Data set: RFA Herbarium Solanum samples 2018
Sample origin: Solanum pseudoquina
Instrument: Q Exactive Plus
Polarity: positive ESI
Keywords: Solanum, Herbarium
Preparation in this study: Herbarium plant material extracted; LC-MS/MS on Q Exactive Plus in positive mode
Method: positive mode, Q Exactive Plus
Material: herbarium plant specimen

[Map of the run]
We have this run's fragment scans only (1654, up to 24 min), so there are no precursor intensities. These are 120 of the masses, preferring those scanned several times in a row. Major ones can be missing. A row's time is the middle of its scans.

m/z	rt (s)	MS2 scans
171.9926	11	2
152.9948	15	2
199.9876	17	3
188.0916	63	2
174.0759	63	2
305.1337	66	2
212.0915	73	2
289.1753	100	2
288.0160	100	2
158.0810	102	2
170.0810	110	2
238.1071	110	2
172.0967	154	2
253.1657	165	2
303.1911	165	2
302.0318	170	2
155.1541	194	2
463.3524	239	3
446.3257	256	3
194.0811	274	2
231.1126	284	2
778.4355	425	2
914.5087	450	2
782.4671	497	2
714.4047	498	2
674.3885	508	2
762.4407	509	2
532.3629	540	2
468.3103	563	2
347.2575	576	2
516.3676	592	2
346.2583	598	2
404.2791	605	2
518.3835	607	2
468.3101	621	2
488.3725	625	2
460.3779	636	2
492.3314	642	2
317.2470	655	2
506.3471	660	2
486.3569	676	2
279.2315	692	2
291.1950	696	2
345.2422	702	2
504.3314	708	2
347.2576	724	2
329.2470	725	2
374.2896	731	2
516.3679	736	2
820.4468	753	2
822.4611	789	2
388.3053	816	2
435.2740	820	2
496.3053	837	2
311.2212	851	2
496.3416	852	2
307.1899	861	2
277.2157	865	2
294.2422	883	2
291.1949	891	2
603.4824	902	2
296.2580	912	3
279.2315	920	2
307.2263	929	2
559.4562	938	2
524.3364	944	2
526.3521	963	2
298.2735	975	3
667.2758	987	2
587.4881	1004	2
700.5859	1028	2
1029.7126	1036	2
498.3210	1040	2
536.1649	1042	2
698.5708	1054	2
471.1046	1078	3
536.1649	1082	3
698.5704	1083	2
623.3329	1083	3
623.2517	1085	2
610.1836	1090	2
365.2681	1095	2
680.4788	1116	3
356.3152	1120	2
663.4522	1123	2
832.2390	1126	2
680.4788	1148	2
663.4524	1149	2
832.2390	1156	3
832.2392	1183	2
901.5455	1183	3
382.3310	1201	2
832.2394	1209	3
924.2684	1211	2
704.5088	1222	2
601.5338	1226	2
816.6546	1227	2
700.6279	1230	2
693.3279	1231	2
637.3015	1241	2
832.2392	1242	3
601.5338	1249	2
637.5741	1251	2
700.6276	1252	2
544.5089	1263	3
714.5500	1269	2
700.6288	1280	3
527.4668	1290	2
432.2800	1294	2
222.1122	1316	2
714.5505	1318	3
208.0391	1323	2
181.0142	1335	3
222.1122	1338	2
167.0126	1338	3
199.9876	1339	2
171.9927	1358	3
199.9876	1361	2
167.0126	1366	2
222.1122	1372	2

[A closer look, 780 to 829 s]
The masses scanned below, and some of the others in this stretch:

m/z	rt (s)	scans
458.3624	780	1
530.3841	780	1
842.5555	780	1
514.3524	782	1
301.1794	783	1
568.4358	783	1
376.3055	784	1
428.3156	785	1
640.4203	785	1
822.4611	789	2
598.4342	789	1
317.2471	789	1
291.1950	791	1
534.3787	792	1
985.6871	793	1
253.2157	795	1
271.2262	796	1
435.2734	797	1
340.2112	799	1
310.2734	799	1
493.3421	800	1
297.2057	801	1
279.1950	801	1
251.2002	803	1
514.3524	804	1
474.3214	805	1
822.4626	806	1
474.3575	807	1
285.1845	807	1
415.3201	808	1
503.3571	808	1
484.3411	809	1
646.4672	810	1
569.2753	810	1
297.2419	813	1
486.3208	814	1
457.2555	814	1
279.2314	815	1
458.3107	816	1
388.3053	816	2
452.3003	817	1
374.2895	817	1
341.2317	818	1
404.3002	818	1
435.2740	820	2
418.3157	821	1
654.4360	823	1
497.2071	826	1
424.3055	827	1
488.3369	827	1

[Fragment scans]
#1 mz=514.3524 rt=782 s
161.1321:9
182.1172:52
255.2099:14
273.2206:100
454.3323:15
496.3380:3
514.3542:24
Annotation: The ion is C31H48NO5+.
Peak assignments:
- 514.3542 precursor
- 454.3323 C29H44NO3+ (C2H4O2 lost)
- 273.2206 C19H29O+
- 255.2099 C19H27+
- 182.1172 C10H16NO2+
- 161.1321 C12H17+

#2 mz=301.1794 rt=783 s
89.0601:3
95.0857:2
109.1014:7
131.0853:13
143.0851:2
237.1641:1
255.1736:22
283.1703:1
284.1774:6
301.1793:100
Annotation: The ion is C19H25O3+.
Peak assignments:
- 301.1793 precursor
- 284.1774 C19H24O2+•
- 255.1736 C18H23O+ (CH2O2 lost)
- 237.1641 C18H21+ (CH2O2 + H2O lost)
- 143.0851 C11H11+ (C8H14O3 lost)
- 131.0853 C10H11+ (C9H14O3 lost)
- 109.1014 C8H13+ (C11H12O3 lost)
- 95.0857 C7H11+

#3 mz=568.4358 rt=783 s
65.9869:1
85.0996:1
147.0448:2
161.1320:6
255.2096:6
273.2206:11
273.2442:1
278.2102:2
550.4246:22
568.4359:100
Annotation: Best ion formula, uncertain: C36H58NO4+.
Peak assignments:
- 568.4359 precursor
- 550.4246 C36H56NO3+ (H2O lost)
- 278.2102 C17H28NO2+
- 273.2206 C19H29O+
- 255.2096 C19H27+
- 161.1320 C12H17+
- 147.0448 C9H7O2+

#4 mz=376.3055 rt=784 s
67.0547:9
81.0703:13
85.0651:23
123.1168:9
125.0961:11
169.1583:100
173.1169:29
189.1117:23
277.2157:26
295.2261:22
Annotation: Ion C20H42NO5+, likely [M+NH4]+ of C20H38O5; structure open.
Peak assignments:
- 295.2261 C18H31O3+
- 277.2157 C18H29O2+
- 189.1117 C9H17O4+ (C11H25NO lost)
- 173.1169 C9H17O3+
- 169.1583 C11H21O+
- 125.0961 C8H13O+
- 123.1168 C9H15+
- 85.0651 C5H9O+
- 81.0703 C6H9+
- 67.0547 C5H7+

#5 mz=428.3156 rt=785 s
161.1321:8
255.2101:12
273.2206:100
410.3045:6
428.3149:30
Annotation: The ion is C27H42NO3+. Likely class: Steroids and steroid derivatives.
Peak assignments:
- 428.3149 precursor
- 410.3045 C27H40NO2+ (H2O lost)
- 273.2206 C19H29O+ (C8H13NO2 lost)
- 255.2101 C19H27+ (C8H15NO3 lost)
- 161.1321 C12H17+

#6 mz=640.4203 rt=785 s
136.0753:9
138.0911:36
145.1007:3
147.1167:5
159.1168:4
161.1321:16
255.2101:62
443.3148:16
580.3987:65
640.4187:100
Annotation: Precursor loses C2H4O2 to 580.3987. Candidate ion formulas, none certain: C38H58NO7+ 0.75. Assuming C38H58NO7+: assigned ions: 580.3987 C36H54NO5+, 443.3148 C28H43O4+, 255.2101 C19H27+, 161.1321 C12H17+, 159.1168 C12H15+, 147.1167 C11H15+, 145.1007 C11H13+, 138.0911 C8H12NO+, 136.0753 C8H10NO+.

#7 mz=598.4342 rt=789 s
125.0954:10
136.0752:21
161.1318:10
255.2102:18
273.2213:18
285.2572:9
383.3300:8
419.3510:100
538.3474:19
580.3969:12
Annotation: Low-mass fragments fit 136.0752 C8H10NO+.

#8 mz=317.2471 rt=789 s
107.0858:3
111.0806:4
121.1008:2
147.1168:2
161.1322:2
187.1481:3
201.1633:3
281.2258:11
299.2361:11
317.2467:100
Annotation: Tentative: pregnenolone (C21H32O2, [M+H]+), CC(=O)C1CCC2C3CC=C4CC(O)CCC4(C)C3CCC12C, or a close isomer. Class: Lipids and lipid-like molecules > Steroids and steroid derivatives.
Peak assignments:
- 317.2467 precursor
- 299.2361 C21H31O+ (H2O lost)
- 281.2258 C21H29+ (2 H2O lost)
- 187.1481 C14H19+ (C7H14O2 lost)
- 161.1322 C12H17+ (C9H16O2 lost)
- 147.1168 C11H15+ (C10H18O2 lost)
- 121.1008 C9H13+ (C12H20O2 lost)
- 107.0858 C8H11+

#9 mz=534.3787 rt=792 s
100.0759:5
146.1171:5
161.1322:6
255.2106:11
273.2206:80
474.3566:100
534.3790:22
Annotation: Best ion formula, uncertain: C31H52NO6+.
Peak assignments:
- 534.3790 precursor
- 474.3566 C29H48NO4+ (C2H4O2 lost)
- 273.2206 C19H29O+
- 255.2106 C19H27+
- 161.1322 C12H17+
- 146.1171 C7H16NO2+
- 100.0759 C5H10NO+

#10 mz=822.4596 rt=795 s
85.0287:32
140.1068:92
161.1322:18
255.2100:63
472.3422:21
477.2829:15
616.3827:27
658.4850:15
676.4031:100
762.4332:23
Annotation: Precursor loses C6H10O4 to 676.4031. Low-mass fragments fit 161.1322 C12H17+, 140.1068 C8H14NO+, 85.0287 C4H5O2+.

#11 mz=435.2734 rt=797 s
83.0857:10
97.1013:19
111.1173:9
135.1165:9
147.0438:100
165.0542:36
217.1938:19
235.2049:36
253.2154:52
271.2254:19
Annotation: Ion C25H39O6+, likely [M+H]+ of C25H38O6; structure open.
Peak assignments:
- 253.2154 C16H29O2+ (C9H10O4 lost)
- 235.2049 C16H27O+
- 217.1938 C16H25+
- 165.0542 C9H9O3+
- 147.0438 C9H7O2+
- 135.1165 C10H15+
- 111.1173 C8H15+
- 97.1013 C7H13+
- 83.0857 C6H11+

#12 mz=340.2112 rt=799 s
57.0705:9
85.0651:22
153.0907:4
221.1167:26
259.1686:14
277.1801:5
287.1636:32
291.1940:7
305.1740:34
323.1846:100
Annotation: Ion C18H30NO5+, likely [M+NH4]+ of C18H26O5; structure open.
Peak assignments:
- 323.1846 C18H27O5+ (NH3 lost)
- 305.1740 C18H25O4+ (H2O + NH3 lost)
- 287.1636 C18H23O3+ (2 H2O + NH3 lost)
- 277.1801 C17H25O3+ (CH5NO2 lost)
- 259.1686 C17H23O2+
- 221.1167 C13H17O3+ (C5H13NO2 lost)
- 85.0651 C5H9O+
- 57.0705 C4H9+

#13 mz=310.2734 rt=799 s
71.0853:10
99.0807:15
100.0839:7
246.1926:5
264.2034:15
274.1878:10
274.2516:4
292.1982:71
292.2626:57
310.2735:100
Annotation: The ion is C19H36NO2+.

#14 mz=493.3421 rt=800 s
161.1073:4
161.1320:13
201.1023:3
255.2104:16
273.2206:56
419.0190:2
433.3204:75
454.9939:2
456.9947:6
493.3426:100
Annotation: Best ion formula, uncertain: C31H45N2O3+.
Peak assignments:
- 493.3426 precursor
- 433.3204 C29H41N2O+ (C2H4O2 lost)
- 273.2206 C19H29O+
- 255.2104 C19H27+
- 201.1023 C12H13N2O+
- 161.1320 C12H17+
- 161.1073 C10H13N2+

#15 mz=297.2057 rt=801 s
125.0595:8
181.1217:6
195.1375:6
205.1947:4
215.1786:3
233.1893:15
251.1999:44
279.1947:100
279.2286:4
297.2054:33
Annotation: The ion is C17H29O4+.
Peak assignments:
- 297.2054 precursor
- 279.1947 C17H27O3+ (H2O lost)
- 251.1999 C16H27O2+ (CH2O2 lost)
- 233.1893 C16H25O+ (CH2O2 + H2O lost)
- 205.1947 C15H25+ (C2H4O4 lost)
- 195.1375 C12H19O2+ (C5H10O2 lost)
- 181.1217 C11H17O2+ (C6H12O2 lost)
- 125.0595 C7H9O2+ (C10H20O2 lost)

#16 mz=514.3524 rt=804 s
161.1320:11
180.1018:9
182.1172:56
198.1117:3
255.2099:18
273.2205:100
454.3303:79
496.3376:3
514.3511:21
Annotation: Ion C31H48NO5+, likely [M+H]+ of C31H47NO5; structure open. Likely class: Steroids and steroid derivatives.
Peak assignments:
- 514.3511 precursor
- 454.3303 C29H44NO3+ (C2H4O2 lost)
- 273.2205 C19H29O+
- 255.2099 C19H27+
- 182.1172 C10H16NO2+
- 180.1018 C10H14NO2+
- 161.1320 C12H17+
Chance of each structure for C31H47NO5 [M+H]+:
- Diacetyl-23-keto-pseudodulciden B, CC(=O)OC1CCC2(C)C(CCC3C2CCC2(C)C3CC3OC4(C(=O)CC(C)CN4C(C)=O)C(C)C32)C1: 0.17
- CC(=O)OC1CCC2(C)C(CCC3C2CCC2(C)C3CC(OC(C)=O)C2C(C)C2=NCC(C)CC2=O)C1: 0.03
- none of these: 0.80

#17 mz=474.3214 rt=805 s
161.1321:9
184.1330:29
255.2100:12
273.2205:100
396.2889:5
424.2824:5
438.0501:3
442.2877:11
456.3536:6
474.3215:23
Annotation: Candidate ion formulas, none certain: C28H44NO5+ 0.59. Assuming C28H44NO5+: assigned product ions: 396.2889 C26H38NO2+, 273.2205 C19H29O+, 255.2100 C19H27+, 184.1330 C10H18NO2+, 161.1321 C12H17+.

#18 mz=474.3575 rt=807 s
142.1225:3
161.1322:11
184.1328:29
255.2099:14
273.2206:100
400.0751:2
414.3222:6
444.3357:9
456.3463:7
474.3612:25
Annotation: The ion is C29H48NO4+.
Peak assignments:
- 474.3612 precursor
- 456.3463 C29H46NO3+ (H2O lost)
- 273.2206 C19H29O+
- 255.2099 C19H27+
- 184.1328 C10H18NO2+
- 161.1322 C12H17+

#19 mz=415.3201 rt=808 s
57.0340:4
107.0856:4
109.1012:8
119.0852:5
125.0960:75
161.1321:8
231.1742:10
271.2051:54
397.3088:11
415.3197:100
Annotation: The ion is C27H43O3+.
Peak assignments:
- 415.3197 precursor
- 397.3088 C27H41O2+ (H2O lost)
- 271.2051 C19H27O+ (C8H16O2 lost)
- 231.1742 C16H23O+ (C11H20O2 lost)
- 161.1321 C12H17+
- 125.0960 C8H13O+
- 119.0852 C9H11+
- 109.1012 C8H13+
- 107.0856 C8H11+
- 57.0340 C3H5O+

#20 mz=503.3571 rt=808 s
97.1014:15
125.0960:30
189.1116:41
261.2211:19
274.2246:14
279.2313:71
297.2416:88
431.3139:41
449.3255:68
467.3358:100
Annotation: Best formula C27H50O8 as [M+H]+; not identified further.
Peak assignments:
- 467.3358 C27H47O6+ (2 H2O lost)
- 449.3255 C27H45O5+ (3 H2O lost)
- 431.3139 C27H43O4+
- 297.2416 C18H33O3+
- 279.2313 C18H31O2+
- 261.2211 C18H29O+
- 189.1116 C9H17O4+
- 125.0960 C8H13O+
- 97.1014 C7H13+

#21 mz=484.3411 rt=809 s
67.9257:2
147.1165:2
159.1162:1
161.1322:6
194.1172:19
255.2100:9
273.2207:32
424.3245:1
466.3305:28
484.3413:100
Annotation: Best ion formula, uncertain: C30H46NO4+. Likely class: Steroids and steroid derivatives.
Peak assignments:
- 484.3413 precursor
- 466.3305 C30H44NO3+ (H2O lost)
- 273.2207 C19H29O+
- 255.2100 C19H27+
- 194.1172 C11H16NO2+
- 161.1322 C12H17+
- 147.1165 C11H15+

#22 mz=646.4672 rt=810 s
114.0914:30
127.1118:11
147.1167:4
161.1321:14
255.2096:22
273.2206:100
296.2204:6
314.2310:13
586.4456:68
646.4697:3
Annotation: Precursor loses C2H4O2 to 586.4456. Low-mass fragments fit 161.1321 C12H17+, 127.1118 C8H15O+, 114.0914 C6H12NO+.

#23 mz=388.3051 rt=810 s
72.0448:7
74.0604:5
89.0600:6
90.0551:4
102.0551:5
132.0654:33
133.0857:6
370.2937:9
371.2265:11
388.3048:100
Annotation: The ion is C21H42NO5+.
Peak assignments:
- 388.3048 precursor
- 370.2937 C21H40NO4+ (H2O lost)
- 132.0654 C5H10NO3+
- 102.0551 C4H8NO2+
- 90.0551 C3H8NO2+
- 74.0604 C3H8NO+
- 72.0448 C3H6NO+

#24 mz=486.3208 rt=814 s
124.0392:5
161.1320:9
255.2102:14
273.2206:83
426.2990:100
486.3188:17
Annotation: The ion is C29H44NO5+. Likely class: Steroids and steroid derivatives.
Peak assignments:
- 486.3188 precursor
- 426.2990 C27H40NO3+ (C2H4O2 lost)
- 273.2206 C19H29O+
- 255.2102 C19H27+
- 161.1320 C12H17+
- 124.0392 C6H6NO2+

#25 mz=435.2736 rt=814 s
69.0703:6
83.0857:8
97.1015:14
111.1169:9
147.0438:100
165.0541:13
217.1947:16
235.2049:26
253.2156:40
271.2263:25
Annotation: The ion is C25H39O6+.
Peak assignments:
- 271.2263 C16H31O3+ (C9H8O3 lost)
- 253.2156 C16H29O2+ (C9H10O4 lost)
- 235.2049 C16H27O+
- 217.1947 C16H25+
- 165.0541 C9H9O3+
- 147.0438 C9H7O2+
- 111.1169 C8H15+
- 97.1015 C7H13+
- 83.0857 C6H11+
- 69.0703 C5H9+

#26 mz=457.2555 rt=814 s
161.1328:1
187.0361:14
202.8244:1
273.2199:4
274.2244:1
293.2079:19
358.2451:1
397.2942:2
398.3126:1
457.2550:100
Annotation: The ion is C25H38NaO6+.
Peak assignments:
- 457.2550 precursor
- 293.2079 C16H30NaO3+ (C9H8O3 lost)
- 187.0361 C9H8NaO3+
- 161.1328 C12H17+

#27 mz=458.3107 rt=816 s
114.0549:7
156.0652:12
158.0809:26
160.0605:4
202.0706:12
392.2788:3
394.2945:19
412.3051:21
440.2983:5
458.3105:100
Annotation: The ion is C24H44NO7+.
Peak assignments:
- 458.3105 precursor
- 412.3051 C23H42NO5+ (CH2O2 lost)
- 394.2945 C23H40NO4+ (CH2O2 + H2O lost)
- 392.2788 C23H38NO4+
- 202.0706 C8H12NO5+
- 160.0605 C6H10NO4+
- 158.0809 C7H12NO3+
- 156.0652 C7H10NO3+
- 114.0549 C5H8NO2+

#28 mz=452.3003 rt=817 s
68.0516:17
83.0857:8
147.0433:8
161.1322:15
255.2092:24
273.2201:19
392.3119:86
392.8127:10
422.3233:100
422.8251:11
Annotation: Best ion formula, uncertain: C25H42NO6+. Some main peaks are unassigned, so the spectrum may be mixed.

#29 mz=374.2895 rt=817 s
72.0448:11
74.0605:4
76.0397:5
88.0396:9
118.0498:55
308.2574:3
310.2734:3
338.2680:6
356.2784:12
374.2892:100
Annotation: Ion C20H40NO5+, likely [M+H]+ of C20H39NO5; structure open.
Peak assignments:
- 374.2892 precursor
- 356.2784 C20H38NO4+ (H2O lost)
- 338.2680 C20H36NO3+ (2 H2O lost)
- 310.2734 C19H36NO2+ (CH2O2 + H2O lost)
- 308.2574 C19H34NO2+
- 118.0498 C4H8NO3+
- 88.0396 C3H6NO2+
- 76.0397 C2H6NO2+
- 74.0605 C3H8NO+
- 72.0448 C3H6NO+

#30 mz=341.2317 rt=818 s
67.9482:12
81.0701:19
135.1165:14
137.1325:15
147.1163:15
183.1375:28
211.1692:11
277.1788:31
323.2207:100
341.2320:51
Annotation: The ion is C19H33O5+.
Peak assignments:
- 341.2320 precursor
- 323.2207 C19H31O4+ (H2O lost)
- 277.1788 C17H25O3+
- 211.1692 C13H23O2+ (C6H10O3 lost)
- 183.1375 C11H19O2+ (C8H14O3 lost)
- 147.1163 C11H15+ (C8H18O5 lost)
- 137.1325 C10H17+
- 135.1165 C10H15+
- 81.0701 C6H9+

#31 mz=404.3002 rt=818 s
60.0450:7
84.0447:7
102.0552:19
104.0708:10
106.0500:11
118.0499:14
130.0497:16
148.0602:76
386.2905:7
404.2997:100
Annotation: Ion C21H42NO6+, likely [M+H]+ of C21H41NO6; structure open.
Peak assignments:
- 404.2997 precursor
- 386.2905 C21H40NO5+ (H2O lost)
- 148.0602 C5H10NO4+
- 130.0497 C5H8NO3+
- 118.0499 C4H8NO3+
- 106.0500 C3H8NO3+
- 104.0708 C4H10NO2+
- 102.0552 C4H8NO2+
- 84.0447 C4H6NO+
- 60.0450 C2H6NO+

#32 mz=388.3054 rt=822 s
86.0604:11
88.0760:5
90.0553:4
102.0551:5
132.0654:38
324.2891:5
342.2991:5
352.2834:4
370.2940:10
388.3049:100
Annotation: Ion C21H42NO5+, likely [M+H]+ of C21H41NO5; structure open.
Peak assignments:
- 388.3049 precursor
- 370.2940 C21H40NO4+ (H2O lost)
- 352.2834 C21H38NO3+ (2 H2O lost)
- 342.2991 C20H40NO3+ (CH2O2 lost)
- 324.2891 C20H38NO2+ (CH2O2 + H2O lost)
- 132.0654 C5H10NO3+
- 102.0551 C4H8NO2+
- 90.0553 C3H8NO2+
- 88.0760 C4H10NO+
- 86.0604 C4H8NO+

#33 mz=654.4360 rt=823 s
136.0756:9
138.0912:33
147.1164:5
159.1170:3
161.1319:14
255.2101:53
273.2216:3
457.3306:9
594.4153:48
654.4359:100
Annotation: Precursor loses C2H4O2 to 594.4153. Candidate ion formulas, none certain: C39H60NO7+ 0.68. Assuming C39H60NO7+: assigned product ions: 594.4153 C37H56NO5+, 457.3306 C29H45O4+, 273.2216 C19H29O+, 255.2101 C19H27+, 161.1319 C12H17+, 159.1170 C12H15+, 147.1164 C11H15+, 138.0912 C8H12NO+, 136.0756 C8H10NO+.

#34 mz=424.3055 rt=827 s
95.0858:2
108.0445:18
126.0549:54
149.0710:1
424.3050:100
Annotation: The ion is C24H42NO5+.
Peak assignments:
- 424.3050 precursor
- 126.0549 C6H8NO2+
- 108.0445 C6H6NO+

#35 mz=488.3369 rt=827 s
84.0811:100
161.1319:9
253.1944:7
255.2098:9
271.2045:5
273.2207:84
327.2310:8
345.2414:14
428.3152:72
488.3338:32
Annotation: Best ion formula, uncertain: C29H46NO5+.
Peak assignments:
- 488.3338 precursor
- 428.3152 C27H42NO3+ (C2H4O2 lost)
- 345.2414 C22H33O3+ (C7H13NO2 lost)
- 327.2310 C22H31O2+ (C7H15NO3 lost)
- 273.2207 C19H29O+
- 271.2045 C19H27O+
- 255.2098 C19H27+
- 253.1944 C19H25+
- 161.1319 C12H17+
- 84.0811 C5H10N+
Chance of each structure for C29H45NO5 [M+H]+:
- CC(=O)OC1CCC2(C)C(CCC3C2CCC2(C)C3CC3OC4(OCC(C)CC4=NO)C(C)C32)C1: 0.34
- none of these: 0.66

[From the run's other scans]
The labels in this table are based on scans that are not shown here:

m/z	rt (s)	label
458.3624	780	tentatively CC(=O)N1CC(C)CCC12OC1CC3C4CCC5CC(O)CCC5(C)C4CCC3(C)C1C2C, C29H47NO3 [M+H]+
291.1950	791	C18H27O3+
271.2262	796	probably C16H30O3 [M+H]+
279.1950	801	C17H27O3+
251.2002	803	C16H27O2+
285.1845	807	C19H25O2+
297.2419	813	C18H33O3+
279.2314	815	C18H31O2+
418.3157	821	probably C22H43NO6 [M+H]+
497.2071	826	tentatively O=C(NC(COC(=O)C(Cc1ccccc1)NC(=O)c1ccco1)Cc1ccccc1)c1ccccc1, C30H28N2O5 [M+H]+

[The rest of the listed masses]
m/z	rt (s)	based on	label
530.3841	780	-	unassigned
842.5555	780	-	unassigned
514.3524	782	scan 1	C31H48NO5+
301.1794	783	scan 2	C19H25O3+
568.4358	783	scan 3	tentatively C36H58NO4+
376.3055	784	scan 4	probably C20H38O5 [M+NH4]+
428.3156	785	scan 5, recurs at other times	C27H42NO3+ (perhaps background, or a peak's tail)
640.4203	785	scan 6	unassigned
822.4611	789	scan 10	unassigned
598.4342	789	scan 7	unassigned
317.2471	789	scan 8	tentatively pregnenolone or an isomer, C21H32O2 [M+H]+
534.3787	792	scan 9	tentatively C31H52NO6+
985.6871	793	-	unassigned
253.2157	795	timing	probably [M+H-H2O]+ of the molecule that gives 271.2262 (C16H30O3)
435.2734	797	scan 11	probably C25H38O6 [M+H]+
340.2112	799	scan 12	probably C18H26O5 [M+NH4]+
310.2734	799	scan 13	probably C19H36NO2+
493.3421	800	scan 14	tentatively C31H45N2O3+
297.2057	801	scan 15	C17H29O4+
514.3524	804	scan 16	probably C31H47NO5 [M+H]+
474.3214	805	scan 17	unassigned
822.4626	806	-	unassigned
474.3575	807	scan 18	C29H48NO4+
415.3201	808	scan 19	C27H43O3+
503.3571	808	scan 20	probably C27H50O8 [M+H]+
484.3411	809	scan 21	tentatively C30H46NO4+
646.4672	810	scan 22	unassigned
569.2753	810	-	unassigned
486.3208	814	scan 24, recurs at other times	C29H44NO5+ (perhaps background, or a peak's tail)
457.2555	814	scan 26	C25H38NaO6+
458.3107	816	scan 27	C24H44NO7+
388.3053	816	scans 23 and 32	probably C21H41NO5 [M+H]+
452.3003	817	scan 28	tentatively C25H42NO6+ (the spectrum may be mixed)
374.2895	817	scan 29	probably C20H39NO5 [M+H]+
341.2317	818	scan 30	C19H33O5+
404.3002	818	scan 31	probably C21H41NO6 [M+H]+
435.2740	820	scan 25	C25H39O6+
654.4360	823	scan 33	unassigned
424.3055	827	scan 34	C24H42NO5+
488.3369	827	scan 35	tentatively C29H46NO5+

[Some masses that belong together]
- At 796 s, 2 masses probably come from one molecule, C16H30O3: 271.2262 [M+H]+ and 253.2157 [M+H-H2O]+.